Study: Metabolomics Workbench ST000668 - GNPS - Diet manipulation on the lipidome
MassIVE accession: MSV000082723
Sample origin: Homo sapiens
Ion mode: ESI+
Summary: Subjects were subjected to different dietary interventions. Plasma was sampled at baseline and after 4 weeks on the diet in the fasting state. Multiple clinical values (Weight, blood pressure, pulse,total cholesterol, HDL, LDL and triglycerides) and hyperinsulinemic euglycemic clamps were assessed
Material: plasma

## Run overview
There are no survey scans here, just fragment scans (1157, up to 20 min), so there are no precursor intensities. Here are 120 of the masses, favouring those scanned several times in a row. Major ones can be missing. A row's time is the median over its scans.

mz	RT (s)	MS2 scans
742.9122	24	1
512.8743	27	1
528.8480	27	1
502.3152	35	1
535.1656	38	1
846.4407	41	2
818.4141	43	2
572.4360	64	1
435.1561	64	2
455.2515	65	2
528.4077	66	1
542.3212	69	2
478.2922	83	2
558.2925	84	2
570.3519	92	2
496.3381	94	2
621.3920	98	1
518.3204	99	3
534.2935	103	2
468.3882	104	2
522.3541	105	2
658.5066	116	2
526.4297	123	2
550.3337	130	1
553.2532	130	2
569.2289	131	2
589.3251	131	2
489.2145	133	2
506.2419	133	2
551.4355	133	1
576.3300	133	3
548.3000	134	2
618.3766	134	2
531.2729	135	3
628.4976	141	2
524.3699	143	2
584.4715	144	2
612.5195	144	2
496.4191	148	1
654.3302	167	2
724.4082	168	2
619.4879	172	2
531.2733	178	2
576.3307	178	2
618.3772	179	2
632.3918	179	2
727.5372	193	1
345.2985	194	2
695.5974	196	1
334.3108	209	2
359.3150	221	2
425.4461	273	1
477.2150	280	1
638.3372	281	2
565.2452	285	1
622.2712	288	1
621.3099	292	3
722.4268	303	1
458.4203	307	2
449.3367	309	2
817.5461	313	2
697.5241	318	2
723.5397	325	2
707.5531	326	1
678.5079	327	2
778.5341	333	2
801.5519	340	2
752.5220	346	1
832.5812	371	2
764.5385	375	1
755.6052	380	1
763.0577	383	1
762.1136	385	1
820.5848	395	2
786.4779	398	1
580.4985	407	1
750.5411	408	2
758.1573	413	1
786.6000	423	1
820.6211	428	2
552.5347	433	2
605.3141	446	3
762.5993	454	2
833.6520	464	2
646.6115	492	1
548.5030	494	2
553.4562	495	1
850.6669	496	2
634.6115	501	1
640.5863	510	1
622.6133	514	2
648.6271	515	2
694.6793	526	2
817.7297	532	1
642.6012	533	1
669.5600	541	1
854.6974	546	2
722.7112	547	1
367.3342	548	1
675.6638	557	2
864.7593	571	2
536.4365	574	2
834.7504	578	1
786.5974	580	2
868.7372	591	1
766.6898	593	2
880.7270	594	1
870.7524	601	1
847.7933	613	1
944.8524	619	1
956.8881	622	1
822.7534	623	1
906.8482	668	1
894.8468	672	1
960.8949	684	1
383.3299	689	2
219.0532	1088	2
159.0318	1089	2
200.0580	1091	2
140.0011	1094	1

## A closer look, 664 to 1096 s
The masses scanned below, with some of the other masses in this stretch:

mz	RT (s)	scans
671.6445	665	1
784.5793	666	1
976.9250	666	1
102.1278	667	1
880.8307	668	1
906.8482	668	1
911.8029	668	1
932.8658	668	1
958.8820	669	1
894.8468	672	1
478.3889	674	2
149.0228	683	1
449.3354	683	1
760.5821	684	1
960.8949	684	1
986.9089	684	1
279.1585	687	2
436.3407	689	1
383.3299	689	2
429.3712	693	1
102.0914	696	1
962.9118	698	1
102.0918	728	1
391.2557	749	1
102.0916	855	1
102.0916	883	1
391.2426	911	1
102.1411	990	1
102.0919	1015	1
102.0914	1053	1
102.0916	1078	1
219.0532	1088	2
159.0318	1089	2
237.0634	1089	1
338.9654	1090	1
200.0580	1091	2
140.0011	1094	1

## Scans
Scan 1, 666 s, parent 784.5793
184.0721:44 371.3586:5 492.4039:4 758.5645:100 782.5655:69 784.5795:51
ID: Tentative composition C44H83NO8P+.
Peaks:
784.5795 C44H83NO8P+ precursor
758.5645 C42H81NO8P+ (C2H2 lost)
492.4039 C30H54NO4+
184.0721 C5H15NO4P+

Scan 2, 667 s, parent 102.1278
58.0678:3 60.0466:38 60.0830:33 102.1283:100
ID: Tentative composition C6H16N+. Possibly formed in the source.

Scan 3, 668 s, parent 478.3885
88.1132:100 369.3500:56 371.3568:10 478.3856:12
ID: Tentative composition C29H52NO4+.

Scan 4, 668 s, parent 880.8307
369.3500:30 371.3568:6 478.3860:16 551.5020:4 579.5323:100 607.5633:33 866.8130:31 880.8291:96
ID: Composition C55H110NO6+; not identified further.
Peaks:
880.8291 C55H110NO6+ precursor
866.8130 C54H108NO6+ (CH2 lost)
607.5633 C39H75O4+
579.5323 C37H71O4+
551.5020 C35H67O4+
478.3860 C29H52NO4+
369.3500 C27H45+

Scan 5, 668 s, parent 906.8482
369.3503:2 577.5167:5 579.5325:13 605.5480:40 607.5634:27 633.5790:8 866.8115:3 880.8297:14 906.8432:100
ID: Composition C57H112NO6+; not identified further.
Peaks:
906.8432 C57H112NO6+ precursor
880.8297 C55H110NO6+ (C2H2 lost)
866.8115 C54H108NO6+ (C3H4 lost)
633.5790 C41H77O4+
607.5634 C39H75O4+
605.5480 C39H73O4+
579.5325 C37H71O4+
577.5167 C37H69O4+
369.3503 C27H45+

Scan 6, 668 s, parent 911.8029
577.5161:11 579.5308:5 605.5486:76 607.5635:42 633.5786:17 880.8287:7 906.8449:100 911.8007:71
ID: Composition C57H108NaO6+; not identified further. Another ion of the same compound would help confirm this.

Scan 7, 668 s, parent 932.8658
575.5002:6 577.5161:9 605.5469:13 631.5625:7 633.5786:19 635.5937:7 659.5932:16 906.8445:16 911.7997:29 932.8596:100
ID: Composition C59H114NO6+; not identified further.
Peaks:
932.8596 C59H114NO6+ precursor
906.8445 C57H112NO6+ (C2H2 lost)
659.5932 C43H79O4+
635.5937 C41H79O4+
633.5786 C41H77O4+
631.5625 C41H75O4+
605.5469 C39H73O4+
577.5161 C37H69O4+
575.5002 C37H67O4+

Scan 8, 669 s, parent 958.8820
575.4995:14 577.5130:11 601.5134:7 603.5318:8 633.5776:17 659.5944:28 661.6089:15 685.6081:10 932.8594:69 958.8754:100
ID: Composition C61H116NO6+; not identified further. Likely class: Glycerolipids.
Peaks:
958.8754 C61H116NO6+ precursor
932.8594 C59H114NO6+ (C2H2 lost)
685.6081 C45H81O4+
661.6089 C43H81O4+
659.5944 C43H79O4+
633.5776 C41H77O4+
603.5318 C39H71O4+
601.5134 C39H69O4+
577.5130 C37H69O4+
575.4995 C37H67O4+

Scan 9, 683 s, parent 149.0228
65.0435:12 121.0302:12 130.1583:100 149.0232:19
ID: Tentative composition C8H5O3+. Possibly formed in the source. Some main peaks are unassigned, so the spectrum may be mixed.

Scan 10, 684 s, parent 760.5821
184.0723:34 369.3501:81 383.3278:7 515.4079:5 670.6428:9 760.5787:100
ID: Probably PC 34:1, C42H82NO8P, as [M+H]+. This scan alone may not settle the call.
Peaks:
760.5787 C42H83NO8P+ precursor
383.3278 C27H43O+
369.3501 C27H45+
184.0723 C5H15NO4P+

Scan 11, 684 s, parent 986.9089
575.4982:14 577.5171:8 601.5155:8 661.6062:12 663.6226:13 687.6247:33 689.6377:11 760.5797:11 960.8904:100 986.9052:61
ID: Composition C63H120NO6+; not identified further.
Peaks:
986.9052 C63H120NO6+ precursor
960.8904 C61H118NO6+ (C2H2 lost)
689.6377 C45H85O4+
687.6247 C45H83O4+
663.6226 C43H83O4+
661.6062 C43H81O4+
601.5155 C39H69O4+
577.5171 C37H69O4+
575.4982 C37H67O4+

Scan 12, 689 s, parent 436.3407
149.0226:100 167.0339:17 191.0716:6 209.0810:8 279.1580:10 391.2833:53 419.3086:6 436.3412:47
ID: Likely formula C26H42O4 ([M+NH4]+, ion C26H46NO4+). This scan alone may not settle the call.
Peaks:
436.3412 C26H46NO4+ precursor
391.2833 C24H39O4+ (C2H7N lost)
279.1580 C16H23O4+
209.0810 C11H13O4+
167.0339 C8H7O4+
149.0226 C8H5O3+

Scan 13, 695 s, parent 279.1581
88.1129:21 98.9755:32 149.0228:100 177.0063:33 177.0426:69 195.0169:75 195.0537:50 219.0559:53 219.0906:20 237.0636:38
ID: Likely formula C16H22O4 ([M+H]+, ion C16H23O4+). Some main peaks are unassigned, so the spectrum may be mixed.

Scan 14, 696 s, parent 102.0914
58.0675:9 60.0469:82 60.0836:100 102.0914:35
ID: Tentative composition C5H12NO+.

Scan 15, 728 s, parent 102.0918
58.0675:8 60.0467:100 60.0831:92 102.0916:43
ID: Tentative composition C5H12NO+.

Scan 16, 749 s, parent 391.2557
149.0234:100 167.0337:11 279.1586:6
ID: Ranked ion formulas (unconfirmed): C22H35N2O4+, score 0.10.

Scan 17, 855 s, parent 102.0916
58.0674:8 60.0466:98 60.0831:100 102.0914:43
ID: Tentative composition C5H12NO+.

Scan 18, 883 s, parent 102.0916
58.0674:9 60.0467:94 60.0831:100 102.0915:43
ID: Tentative composition C5H12NO+.

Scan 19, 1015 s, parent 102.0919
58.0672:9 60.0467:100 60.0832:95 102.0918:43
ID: Tentative composition C5H12NO+.

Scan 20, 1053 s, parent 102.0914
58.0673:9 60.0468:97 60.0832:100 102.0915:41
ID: Tentative composition C5H12NO+.

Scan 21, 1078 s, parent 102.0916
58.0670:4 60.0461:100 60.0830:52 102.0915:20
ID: Tentative composition C5H12NO+. Some main peaks are unassigned, so the spectrum may be mixed.

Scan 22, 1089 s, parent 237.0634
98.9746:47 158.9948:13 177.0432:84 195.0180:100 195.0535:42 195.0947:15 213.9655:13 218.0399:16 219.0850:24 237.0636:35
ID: Reads as metal adduct ion.

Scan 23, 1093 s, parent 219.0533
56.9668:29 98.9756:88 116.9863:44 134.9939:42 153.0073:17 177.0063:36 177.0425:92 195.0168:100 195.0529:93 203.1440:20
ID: Losses from the precursor: C2H2O to 177.0425, C3H6 to 177.0063.

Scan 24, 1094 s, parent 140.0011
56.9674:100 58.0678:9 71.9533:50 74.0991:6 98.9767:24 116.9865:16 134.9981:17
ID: Reads as inorganic or metal-containing ion.

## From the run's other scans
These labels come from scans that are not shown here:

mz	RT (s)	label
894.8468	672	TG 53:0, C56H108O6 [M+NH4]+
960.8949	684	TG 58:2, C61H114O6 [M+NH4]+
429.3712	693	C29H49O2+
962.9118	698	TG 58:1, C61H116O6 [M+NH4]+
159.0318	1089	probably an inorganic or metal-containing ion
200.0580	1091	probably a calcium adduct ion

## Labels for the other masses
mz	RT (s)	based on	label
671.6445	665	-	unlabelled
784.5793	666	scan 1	tentatively C44H83NO8P+
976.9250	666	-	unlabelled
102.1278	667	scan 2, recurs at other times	tentatively C6H16N+ (perhaps background, or a peak's tail)
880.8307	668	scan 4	C55H110NO6+
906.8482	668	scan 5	C57H112NO6+
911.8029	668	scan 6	probably C57H108NaO6+
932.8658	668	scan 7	C59H114NO6+
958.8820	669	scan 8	C61H116NO6+
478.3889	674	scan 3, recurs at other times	tentatively C29H52NO4+ (perhaps background, or a peak's tail)
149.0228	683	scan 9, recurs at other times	tentatively C8H5O3+ (the spectrum may be mixed) (perhaps background, or a peak's tail)
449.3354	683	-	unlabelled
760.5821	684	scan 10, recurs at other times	likely PC 34:1, C42H82NO8P [M+H]+ (perhaps background, or a peak's tail)
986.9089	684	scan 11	C63H120NO6+
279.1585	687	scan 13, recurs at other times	probably C16H22O4 [M+H]+ (the spectrum may be mixed) (perhaps background, or a peak's tail)
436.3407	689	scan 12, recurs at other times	probably C26H42O4 [M+NH4]+ (perhaps background, or a peak's tail)
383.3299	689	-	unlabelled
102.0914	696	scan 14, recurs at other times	tentatively C5H12NO+ (perhaps background, or a peak's tail)
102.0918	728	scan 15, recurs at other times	tentatively C5H12NO+ (perhaps background, or a peak's tail)
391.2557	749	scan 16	unlabelled
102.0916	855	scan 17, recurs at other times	tentatively C5H12NO+ (perhaps background, or a peak's tail)
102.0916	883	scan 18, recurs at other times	tentatively C5H12NO+ (perhaps background, or a peak's tail)
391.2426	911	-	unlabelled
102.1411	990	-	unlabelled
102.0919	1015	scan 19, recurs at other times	tentatively C5H12NO+ (perhaps background, or a peak's tail)
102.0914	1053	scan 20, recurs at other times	tentatively C5H12NO+ (perhaps background, or a peak's tail)
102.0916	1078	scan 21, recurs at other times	tentatively C5H12NO+ (the spectrum may be mixed) (perhaps background, or a peak's tail)
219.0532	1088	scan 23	unlabelled
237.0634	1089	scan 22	probably a metal adduct ion
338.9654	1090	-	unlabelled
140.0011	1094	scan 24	probably an inorganic or metal-containing ion